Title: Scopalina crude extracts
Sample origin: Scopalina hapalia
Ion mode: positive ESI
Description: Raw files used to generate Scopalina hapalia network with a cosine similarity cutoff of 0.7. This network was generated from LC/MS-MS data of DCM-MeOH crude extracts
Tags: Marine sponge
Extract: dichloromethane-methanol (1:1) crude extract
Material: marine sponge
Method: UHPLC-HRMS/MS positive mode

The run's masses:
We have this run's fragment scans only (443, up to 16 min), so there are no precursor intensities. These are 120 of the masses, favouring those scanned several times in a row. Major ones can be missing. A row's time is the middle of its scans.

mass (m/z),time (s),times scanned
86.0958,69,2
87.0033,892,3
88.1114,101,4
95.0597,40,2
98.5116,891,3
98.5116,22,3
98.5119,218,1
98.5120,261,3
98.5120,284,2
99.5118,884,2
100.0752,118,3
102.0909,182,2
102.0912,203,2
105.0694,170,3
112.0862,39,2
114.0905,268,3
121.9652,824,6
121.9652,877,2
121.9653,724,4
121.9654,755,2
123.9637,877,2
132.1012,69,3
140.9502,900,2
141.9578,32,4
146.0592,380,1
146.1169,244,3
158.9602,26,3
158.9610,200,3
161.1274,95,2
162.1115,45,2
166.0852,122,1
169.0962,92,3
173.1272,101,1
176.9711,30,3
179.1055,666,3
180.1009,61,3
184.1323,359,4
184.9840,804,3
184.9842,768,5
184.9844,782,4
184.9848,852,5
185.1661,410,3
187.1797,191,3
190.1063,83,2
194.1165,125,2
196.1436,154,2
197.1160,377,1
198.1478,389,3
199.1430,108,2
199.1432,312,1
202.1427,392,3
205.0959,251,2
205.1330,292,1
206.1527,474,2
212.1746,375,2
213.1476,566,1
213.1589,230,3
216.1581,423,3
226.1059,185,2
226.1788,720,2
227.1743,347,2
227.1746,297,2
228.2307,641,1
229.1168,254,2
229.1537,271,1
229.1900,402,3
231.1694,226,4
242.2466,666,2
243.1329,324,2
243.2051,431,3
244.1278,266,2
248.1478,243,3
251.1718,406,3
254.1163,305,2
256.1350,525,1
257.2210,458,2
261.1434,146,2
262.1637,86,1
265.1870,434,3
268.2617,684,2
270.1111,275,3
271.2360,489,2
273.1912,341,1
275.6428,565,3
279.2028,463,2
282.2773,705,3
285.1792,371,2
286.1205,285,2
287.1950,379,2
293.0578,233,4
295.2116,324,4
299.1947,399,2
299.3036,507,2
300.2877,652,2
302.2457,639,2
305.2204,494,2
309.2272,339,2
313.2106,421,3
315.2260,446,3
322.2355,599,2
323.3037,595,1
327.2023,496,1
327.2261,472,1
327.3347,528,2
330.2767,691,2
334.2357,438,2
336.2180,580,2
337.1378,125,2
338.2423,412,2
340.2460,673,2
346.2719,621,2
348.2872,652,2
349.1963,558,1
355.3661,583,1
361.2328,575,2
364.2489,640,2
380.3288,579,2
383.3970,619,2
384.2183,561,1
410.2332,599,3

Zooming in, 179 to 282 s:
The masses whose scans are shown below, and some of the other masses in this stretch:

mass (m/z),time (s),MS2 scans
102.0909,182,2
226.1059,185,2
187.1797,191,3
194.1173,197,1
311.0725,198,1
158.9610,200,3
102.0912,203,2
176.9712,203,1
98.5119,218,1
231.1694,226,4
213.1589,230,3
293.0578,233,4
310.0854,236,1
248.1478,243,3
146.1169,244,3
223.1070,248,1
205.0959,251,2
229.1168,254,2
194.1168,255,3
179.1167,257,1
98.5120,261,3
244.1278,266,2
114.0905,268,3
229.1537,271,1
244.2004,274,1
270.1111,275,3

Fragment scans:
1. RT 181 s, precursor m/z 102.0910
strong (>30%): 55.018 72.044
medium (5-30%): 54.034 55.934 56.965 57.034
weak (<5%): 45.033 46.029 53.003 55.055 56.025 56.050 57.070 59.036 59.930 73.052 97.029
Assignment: The ion is C5H12NO+. Likely class: Fatty Acyls.
Assigned peaks: 72.044 C3H6NO+ (loss of C2H6) | 57.034 C3H5O+ (loss of C2H7N) | 55.018 C3H3O+ | 54.034 C3H4N+

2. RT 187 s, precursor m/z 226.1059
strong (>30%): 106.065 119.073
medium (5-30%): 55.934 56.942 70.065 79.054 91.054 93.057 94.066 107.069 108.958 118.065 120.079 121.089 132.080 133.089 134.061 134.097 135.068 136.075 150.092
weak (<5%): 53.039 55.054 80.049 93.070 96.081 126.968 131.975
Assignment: C11H16NO4+; most likely C11H15NO4 as [M+H]+. No structure assigned.
Chance of each structure for C11H15NO4 [M+H]+: 3-[4-(dimethylamino)phenyl]-2,3-dihydroxypropanoic acid, CN(C)c1ccc(C(O)C(O)C(=O)O)cc1: 0.33 | other: 0.67
Assigned peaks: 150.092 C9H12NO+ (loss of C2H4O3) | 136.075 C8H10NO+ (loss of C3H6O3) | 135.068 C8H9NO+• | 134.097 C9H12N+ (loss of C2H4O4) | 134.061 C8H8NO+ (loss of C3H8O3) | 133.089 C9H11N+• | 132.080 C9H10N+ (loss of C2H6O4) | 119.073 C8H9N+• | 118.065 C8H8N+ (loss of C3H8O4) | 106.065 C7H8N+ (loss of C4H8O4) | 94.066 C6H8N+ (loss of C5H8O4) | 93.070 C7H9+ (loss of C4H7NO4) | 93.057 C6H7N+• | 91.054 C7H7+ (loss of C4H9NO4) | 79.054 C6H7+ (loss of C5H9NO4) | 70.065 C4H8N+ (loss of C7H8O4) | 55.054 C4H7+ (loss of C7H9NO4) | 53.039 C4H5+ (loss of C7H11NO4)

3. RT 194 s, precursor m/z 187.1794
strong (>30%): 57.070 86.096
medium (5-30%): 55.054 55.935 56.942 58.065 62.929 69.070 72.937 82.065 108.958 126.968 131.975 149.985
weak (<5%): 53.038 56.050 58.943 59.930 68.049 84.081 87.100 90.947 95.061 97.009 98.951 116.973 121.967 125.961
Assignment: C10H23N2O+; most likely C10H22N2O as [M+H]+. No structure assigned.
Assigned peaks: 86.096 C5H12N+ (loss of C5H11NO) | 84.081 C5H10N+ (loss of C5H13NO) | 82.065 C5H8N+ | 69.070 C5H9+ (loss of C5H14N2O) | 58.065 C3H8N+ (loss of C7H15NO) | 57.070 C4H9+ (loss of C6H14N2O) | 56.050 C3H6N+ (loss of C7H17NO) | 55.054 C4H7+ (loss of C6H16N2O)

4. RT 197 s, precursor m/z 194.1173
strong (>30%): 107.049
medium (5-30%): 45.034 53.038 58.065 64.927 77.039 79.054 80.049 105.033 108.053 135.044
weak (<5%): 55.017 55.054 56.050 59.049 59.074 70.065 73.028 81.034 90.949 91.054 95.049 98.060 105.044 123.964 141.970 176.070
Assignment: Ion formula probably C11H16NO2+. This spectrum alone may not be enough to confirm it.
Chance of each structure for C11H16NO2 [M]+: (4-carboxyphenyl)methyl-trimethylazanium, C[N+](C)(C)Cc1ccc(C(=O)O)cc1: 0.13 | C[N+](C)(C)CC(=O)c1ccc(O)cc1 (in silico): 0.03 | other: 0.84
Assigned peaks: 135.044 C8H7O2+ (loss of C3H9N) | 107.049 C7H7O+ (loss of C4H9NO) | 105.033 C7H5O+ (loss of C4H11NO) | 95.049 C6H7O+ (loss of C5H9NO) | 80.049 C5H6N+ (loss of C6H10O2) | 79.054 C6H7+ (loss of C5H9NO2) | 77.039 C6H5+ (loss of C5H11NO2) | 58.065 C3H8N+ (loss of C8H8O2) | 53.038 C4H5+ (loss of C7H11NO2) | 45.034 C2H5O+ (loss of C9H11NO)

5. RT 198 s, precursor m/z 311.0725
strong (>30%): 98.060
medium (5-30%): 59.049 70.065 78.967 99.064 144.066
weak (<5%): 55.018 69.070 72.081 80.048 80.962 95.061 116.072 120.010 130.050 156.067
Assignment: Low-mass fragments fit 98.060 C5H8NO+, 70.065 C4H8N+, 59.049 C3H7O+. Commonly read as 70.065 (proline immonium), though other structures fit. Formula: undetermined. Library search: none.

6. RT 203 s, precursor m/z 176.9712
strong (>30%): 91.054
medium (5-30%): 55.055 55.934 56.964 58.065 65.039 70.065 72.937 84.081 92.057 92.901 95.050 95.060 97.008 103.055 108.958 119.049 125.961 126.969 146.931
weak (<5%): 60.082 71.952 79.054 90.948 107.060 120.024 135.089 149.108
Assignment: Formula: undetermined. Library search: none.

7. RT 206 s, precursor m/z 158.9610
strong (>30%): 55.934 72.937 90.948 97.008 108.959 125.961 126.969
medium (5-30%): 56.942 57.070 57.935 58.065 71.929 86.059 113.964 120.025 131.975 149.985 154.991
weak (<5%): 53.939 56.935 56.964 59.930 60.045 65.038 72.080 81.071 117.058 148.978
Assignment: Likely inorganic or metal-containing ion.

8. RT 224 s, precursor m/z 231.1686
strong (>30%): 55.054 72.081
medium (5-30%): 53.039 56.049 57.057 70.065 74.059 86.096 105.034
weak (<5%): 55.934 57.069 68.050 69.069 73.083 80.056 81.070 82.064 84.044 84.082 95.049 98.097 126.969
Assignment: Tentatively Valylleucine, CC(C)CC(NC(=O)C(N)C(C)C)C(=O)O or a related isomer (C11H22N2O3, [M+H]+).
Assigned peaks: 105.034 C7H5O+ | 86.096 C5H12N+ (loss of C6H11NO3) | 84.044 C4H6NO+ (loss of C7H17NO2) | 74.059 C3H8NO+ (loss of C8H15NO2) | 72.081 C4H10N+ (loss of C7H13NO3) | 70.065 C4H8N+ (loss of C7H15NO3) | 69.069 C5H9+ (loss of C6H14N2O3) | 57.069 C4H9+ (loss of C7H14N2O3) | 56.049 C3H6N+ (loss of C8H17NO3) | 55.054 C4H7+ (loss of C7H16N2O3) | 53.039 C4H5+ (loss of C7H18N2O3)

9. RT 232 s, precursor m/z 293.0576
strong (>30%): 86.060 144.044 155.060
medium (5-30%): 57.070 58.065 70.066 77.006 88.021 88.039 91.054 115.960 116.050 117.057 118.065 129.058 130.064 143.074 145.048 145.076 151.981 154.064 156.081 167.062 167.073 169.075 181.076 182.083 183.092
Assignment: Low-mass fragments fit 156.081 C11H10N+, 145.076 C9H9N2+, 118.065 C8H8N+, 91.054 C7H7+, 88.039 C3H6NO2+, 86.060 C4H8NO+, 70.066 C4H8N+, 58.065 C3H8N+, 57.070 C4H9+. Formula candidates: C13H13N2O4S+, score 0.14. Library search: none.

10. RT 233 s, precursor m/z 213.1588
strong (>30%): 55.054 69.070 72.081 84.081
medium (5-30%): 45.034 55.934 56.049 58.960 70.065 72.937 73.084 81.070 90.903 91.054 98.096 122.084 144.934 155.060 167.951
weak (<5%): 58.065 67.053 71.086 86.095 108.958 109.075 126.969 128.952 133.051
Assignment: Appears at about the same time as scan 8, and the two masses fit one molecule, C11H22N2O3, as [M+H]+ there and [M+H-H2O]+ here. That would make the ion C11H21N2O2+.
Assigned peaks: 109.075 C6H9N2+ (loss of C5H12O2) | 98.096 C6H12N+ (loss of C5H9NO2) | 91.054 C7H7+ | 84.081 C5H10N+ (loss of C6H11NO2) | 81.070 C6H9+ (loss of C5H12N2O2) | 72.081 C4H10N+ (loss of C7H11NO2) | 71.086 C5H11+ (loss of C6H10N2O2) | 70.065 C4H8N+ (loss of C7H13NO2) | 69.070 C5H9+ (loss of C6H12N2O2) | 58.065 C3H8N+ (loss of C8H13NO2) | 56.049 C3H6N+ (loss of C8H15NO2) | 55.054 C4H7+ (loss of C7H14N2O2) | 45.034 C2H5O+ (loss of C9H16N2O)

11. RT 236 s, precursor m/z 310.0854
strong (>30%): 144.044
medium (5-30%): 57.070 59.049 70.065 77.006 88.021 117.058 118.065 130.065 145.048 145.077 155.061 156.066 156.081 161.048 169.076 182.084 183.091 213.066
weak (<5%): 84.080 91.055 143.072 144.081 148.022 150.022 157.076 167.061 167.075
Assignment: Low-mass fragments fit 130.065 C9H8N+, 118.065 C8H8N+, 70.065 C4H8N+, 59.049 C3H7O+, 57.070 C4H9+. Formula: undetermined. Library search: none.

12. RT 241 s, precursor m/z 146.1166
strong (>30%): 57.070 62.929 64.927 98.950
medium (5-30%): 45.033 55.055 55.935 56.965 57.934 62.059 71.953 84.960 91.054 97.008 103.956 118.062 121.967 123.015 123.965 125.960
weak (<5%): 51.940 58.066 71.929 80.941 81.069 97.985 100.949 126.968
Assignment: The ion is C7H16NO2+. Much of the strong signal is not assigned to this ion.

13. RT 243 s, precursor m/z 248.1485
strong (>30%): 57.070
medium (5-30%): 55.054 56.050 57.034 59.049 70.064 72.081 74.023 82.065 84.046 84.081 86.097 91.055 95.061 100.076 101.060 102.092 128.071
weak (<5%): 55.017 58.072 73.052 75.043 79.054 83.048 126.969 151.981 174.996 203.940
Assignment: C11H22NO5+; most likely C11H21NO5 as [M+H]+. No structure assigned.
Assigned peaks: 102.092 C5H12NO+ (loss of C6H10O4) | 101.060 C5H9O2+ (loss of C6H13NO3) | 100.076 C5H10NO+ (loss of C6H12O4) | 91.055 C7H7+ | 86.097 C5H12N+ (loss of C6H10O5) | 84.081 C5H10N+ (loss of C6H12O5) | 83.048 C5H7O+ (loss of C6H15NO4) | 82.065 C5H8N+ (loss of C6H14O5) | 74.023 C2H4NO2+ (loss of C9H18O3) | 72.081 C4H10N+ (loss of C7H12O5) | 70.064 C4H8N+ (loss of C7H14O5) | 59.049 C3H7O+ (loss of C8H15NO4) | 57.070 C4H9+ (loss of C7H13NO5) | 57.034 C3H5O+ (loss of C8H17NO4) | 56.050 C3H6N+ (loss of C8H16O5) | 55.054 C4H7+ (loss of C7H15NO5)

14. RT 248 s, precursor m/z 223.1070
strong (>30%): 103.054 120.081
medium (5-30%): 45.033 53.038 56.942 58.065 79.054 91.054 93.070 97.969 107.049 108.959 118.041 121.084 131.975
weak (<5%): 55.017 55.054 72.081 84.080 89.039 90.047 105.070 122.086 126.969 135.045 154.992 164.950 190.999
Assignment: C11H15N2O3+; most likely C11H14N2O3 as [M+H]+. No structure assigned.
Assigned peaks: 120.081 C8H10N+ (loss of C3H5NO3) | 107.049 C7H7O+ (loss of C4H8N2O2) | 103.054 C8H7+ (loss of C3H8N2O3) | 93.070 C7H9+ (loss of C4H6N2O3) | 91.054 C7H7+ (loss of C4H8N2O3) | 79.054 C6H7+ (loss of C5H8N2O3) | 58.065 C3H8N+ (loss of C8H7NO3) | 53.038 C4H5+ (loss of C7H10N2O3) | 45.033 C2H5O+ (loss of C9H10N2O2)

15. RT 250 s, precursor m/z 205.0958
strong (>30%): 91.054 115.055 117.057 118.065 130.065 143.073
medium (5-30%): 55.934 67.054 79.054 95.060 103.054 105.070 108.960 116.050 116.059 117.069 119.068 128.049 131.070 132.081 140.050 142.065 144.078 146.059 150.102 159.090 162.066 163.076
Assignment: C11H13N2O2+; most likely C11H12N2O2 as [M+H]+. No structure assigned.
Assigned peaks: 163.076 C10H11O2+ (loss of CH2N2) | 146.059 C9H8NO+ (loss of C2H5NO) | 143.073 C10H9N+• | 142.065 C10H8N+ (loss of CH5NO2) | 140.050 C10H6N+ | 132.081 C9H10N+ (loss of C2H3NO2) | 130.065 C9H8N+ (loss of C2H5NO2) | 128.049 C9H6N+ (loss of C2H7NO2) | 118.065 C8H8N+ (loss of C3H5NO2) | 117.069 C9H9+ (loss of C2H4N2O2) | 117.057 C8H7N+• | 116.050 C8H6N+ (loss of C3H7NO2) | 115.055 C9H7+ (loss of C2H6N2O2) | 105.070 C8H9+ (loss of C3H4N2O2) | 103.054 C8H7+ (loss of C3H6N2O2) | 95.060 C5H7N2+ (loss of C6H6O2) | 91.054 C7H7+ (loss of C4H6N2O2) | 79.054 C6H7+ (loss of C5H6N2O2) | 67.054 C5H7+ (loss of C6H6N2O2)

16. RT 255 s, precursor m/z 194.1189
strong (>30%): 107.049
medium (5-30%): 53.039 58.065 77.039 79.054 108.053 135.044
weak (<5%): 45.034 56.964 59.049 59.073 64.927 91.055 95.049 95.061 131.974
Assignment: Low-mass fragments fit 107.049 C7H7O+, 79.054 C6H7+, 77.039 C6H5+, 58.065 C3H8N+, 53.039 C4H5+. Formula: undetermined. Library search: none.

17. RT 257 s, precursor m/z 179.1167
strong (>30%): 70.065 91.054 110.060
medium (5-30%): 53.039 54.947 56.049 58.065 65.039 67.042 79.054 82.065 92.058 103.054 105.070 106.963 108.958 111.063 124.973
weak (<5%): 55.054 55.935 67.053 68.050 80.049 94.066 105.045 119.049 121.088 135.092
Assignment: Ion formula probably C10H15N2O+.
Assigned peaks: 110.060 C6H8NO+ (loss of C4H7N) | 105.070 C8H9+ (loss of C2H6N2O) | 103.054 C8H7+ (loss of C2H8N2O) | 91.054 C7H7+ (loss of C3H8N2O) | 82.065 C5H8N+ (loss of C5H7NO) | 80.049 C5H6N+ (loss of C5H9NO) | 79.054 C6H7+ (loss of C4H8N2O) | 70.065 C4H8N+ (loss of C6H7NO) | 68.050 C4H6N+ (loss of C6H9NO) | 65.039 C5H5+ (loss of C5H10N2O) | 58.065 C3H8N+ (loss of C7H7NO) | 56.049 C3H6N+ (loss of C7H9NO) | 55.054 C4H7+ (loss of C6H8N2O) | 53.039 C4H5+ (loss of C6H10N2O)

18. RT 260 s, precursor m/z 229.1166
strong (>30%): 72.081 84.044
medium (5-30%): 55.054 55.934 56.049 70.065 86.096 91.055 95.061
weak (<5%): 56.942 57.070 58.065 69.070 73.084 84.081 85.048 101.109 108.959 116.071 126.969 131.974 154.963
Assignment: C10H17N2O4+; most likely C10H16N2O4 as [M+H]+. No structure assigned.
Chance of each structure: H-glu-val-oh, CC(C)C(NC(=O)C(N)CCC(=O)O)C(=O)O as [M+H-H2O]+: 0.07 | 3-(3,6-dioxo-5-propan-2-ylpiperazin-2-yl)propanoic acid, CC(C)C1NC(=O)C(CCC(=O)O)NC1=O as [M+H]+: 0.05 | Pyroglutamylvaline, CC(C)C(NC(=O)C1CCC(=O)N1)C(=O)O as [M+H]+: 0.04 | other: 0.84
Assigned peaks: 95.061 C5H7N2+ (loss of C5H10O4) | 91.055 C7H7+ (loss of C3H10N2O4) | 86.096 C5H12N+ (loss of C5H5NO4) | 84.081 C5H10N+ (loss of C5H7NO4) | 84.044 C4H6NO+ (loss of C6H11NO3) | 72.081 C4H10N+ (loss of C6H7NO4) | 70.065 C4H8N+ (loss of C6H9NO4) | 56.049 C3H6N+ (loss of C7H11NO4) | 55.054 C4H7+ (loss of C6H10N2O4)

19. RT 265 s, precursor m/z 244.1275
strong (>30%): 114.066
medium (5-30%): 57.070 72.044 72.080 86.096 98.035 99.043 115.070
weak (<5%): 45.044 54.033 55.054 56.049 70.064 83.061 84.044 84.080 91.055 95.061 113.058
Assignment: Formula candidates: C10H18N3O4+, score 0.70. The first would be C10H17N3O4 as [M+H]+. Under C10H18N3O4+: peaks explained: 114.066 C4H8N3O+, 99.043 C5H7O2+, 98.035 C3H4N3O+, 86.096 C5H12N+, 84.080 C5H10N+, 72.080 C4H10N+, 72.044 C3H6NO+, 57.070 C4H9+. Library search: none.

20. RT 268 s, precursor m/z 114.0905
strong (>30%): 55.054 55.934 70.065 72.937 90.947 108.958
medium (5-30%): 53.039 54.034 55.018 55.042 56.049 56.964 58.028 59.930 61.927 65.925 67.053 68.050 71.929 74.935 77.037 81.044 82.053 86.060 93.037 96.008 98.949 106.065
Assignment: C6H12NO+; most likely C6H11NO as [M+H]+. No structure assigned. Much of the strong signal is not assigned to this ion.

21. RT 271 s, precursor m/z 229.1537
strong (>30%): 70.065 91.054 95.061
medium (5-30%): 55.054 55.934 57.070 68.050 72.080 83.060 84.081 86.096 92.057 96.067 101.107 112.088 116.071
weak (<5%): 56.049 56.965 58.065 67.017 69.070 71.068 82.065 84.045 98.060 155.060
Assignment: C11H21N2O3+; most likely C11H20N2O3 as [M+H]+. No structure assigned. This scan alone may not settle the call.
Assigned peaks: 116.071 C5H10NO2+ (loss of C6H11NO) | 101.107 C5H13N2+ (loss of C6H8O3) | 95.061 C5H7N2+ (loss of C6H14O3) | 91.054 C7H7+ | 86.096 C5H12N+ (loss of C6H9NO3) | 84.081 C5H10N+ (loss of C6H11NO3) | 83.060 C4H7N2+ (loss of C7H14O3) | 72.080 C4H10N+ (loss of C7H11NO3) | 70.065 C4H8N+ (loss of C7H13NO3) | 68.050 C4H6N+ (loss of C7H15NO3) | 57.070 C4H9+ (loss of C7H12N2O3) | 55.054 C4H7+ (loss of C7H14N2O3)

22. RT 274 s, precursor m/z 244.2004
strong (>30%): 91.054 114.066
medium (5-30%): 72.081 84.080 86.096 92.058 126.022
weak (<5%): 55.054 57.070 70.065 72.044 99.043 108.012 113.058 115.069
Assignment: Low-mass fragments fit 86.096 C5H12N+, 84.080 C5H10N+, 72.081 C4H10N+. Formula candidates: C12H26N3O2+, score 0.43. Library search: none.

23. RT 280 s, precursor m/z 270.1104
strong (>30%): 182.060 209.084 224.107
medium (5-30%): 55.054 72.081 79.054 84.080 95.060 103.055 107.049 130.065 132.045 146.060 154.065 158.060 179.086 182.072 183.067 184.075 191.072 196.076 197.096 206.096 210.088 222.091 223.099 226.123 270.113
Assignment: C16H16NO3+; most likely C16H15NO3 as [M+H]+. No structure assigned.
Assigned peaks: 270.113 precursor | 226.123 C15H16NO+ (loss of CO2) | 224.107 C15H14NO+ (loss of CH2O2) | 223.099 C15H13NO+• | 222.091 C15H12NO+ (loss of CH4O2) | 209.084 C14H11NO+• | 206.096 C15H12N+ (loss of CH2O2 + H2O) | 197.096 C14H13O+ (loss of C2H3NO2) | 196.076 C13H10NO+ (loss of C3H6O2) | 191.072 C14H9N+• | 184.075 C12H10NO+ (loss of C4H6O2) | 183.067 C12H9NO+• | 182.072 C13H10O+• | 182.060 C12H8NO+ (loss of C4H8O2) | 179.086 C14H11+ (loss of C2H5NO3) | 158.060 C10H8NO+ (loss of C6H8O2) | 154.065 C11H8N+ (loss of C5H8O3) | 146.060 C9H8NO+ (loss of C7H8O2) | 132.045 C8H6NO+ (loss of C8H10O2) | 130.065 C9H8N+ (loss of C7H8O3) | 107.049 C7H7O+ (loss of C9H9NO2) | 103.055 C8H7+ (loss of C8H9NO3) | 84.080 C5H10N+ (loss of C11H6O3) | 79.054 C6H7+ (loss of C10H9NO3) | 72.081 C4H10N+ (loss of C12H6O3) | 55.054 C4H7+

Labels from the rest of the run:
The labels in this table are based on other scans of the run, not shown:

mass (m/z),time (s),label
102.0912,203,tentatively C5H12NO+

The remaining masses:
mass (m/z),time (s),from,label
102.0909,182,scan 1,C5H12NO+
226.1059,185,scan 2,probably C11H15NO4 [M+H]+
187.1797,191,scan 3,probably C10H22N2O [M+H]+
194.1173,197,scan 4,tentatively C11H16NO2+
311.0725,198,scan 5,no label
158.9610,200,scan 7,probably an inorganic or metal-containing ion
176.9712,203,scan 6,no label
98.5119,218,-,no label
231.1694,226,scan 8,"tentatively Valylleucine or an isomer, C11H22N2O3 [M+H]+"
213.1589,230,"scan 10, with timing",probably [M+H-H2O]+ of the molecule that gives 231.1694 (tentatively Valylleucine or an isomer)
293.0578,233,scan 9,no label
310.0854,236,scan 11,no label
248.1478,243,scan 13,probably C11H21NO5 [M+H]+
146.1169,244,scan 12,probably C7H16NO2+ (the spectrum may be mixed)
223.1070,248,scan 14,probably C11H14N2O3 [M+H]+
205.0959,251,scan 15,probably C11H12N2O2 [M+H]+
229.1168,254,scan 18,probably C10H16N2O4 [M+H]+
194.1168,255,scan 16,no label
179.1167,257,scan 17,tentatively C10H15N2O+
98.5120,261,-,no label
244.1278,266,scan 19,no label
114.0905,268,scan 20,probably C6H11NO [M+H]+ (the spectrum may be mixed)
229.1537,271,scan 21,probably C11H20N2O3 [M+H]+
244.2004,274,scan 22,no label
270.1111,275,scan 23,probably C16H15NO3 [M+H]+

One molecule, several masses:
- At 226 s, 2 masses probably come from one molecule, tentatively Valylleucine or an isomer (C11H22N2O3): 231.1694 [M+H]+ and 213.1589 [M+H-H2O]+.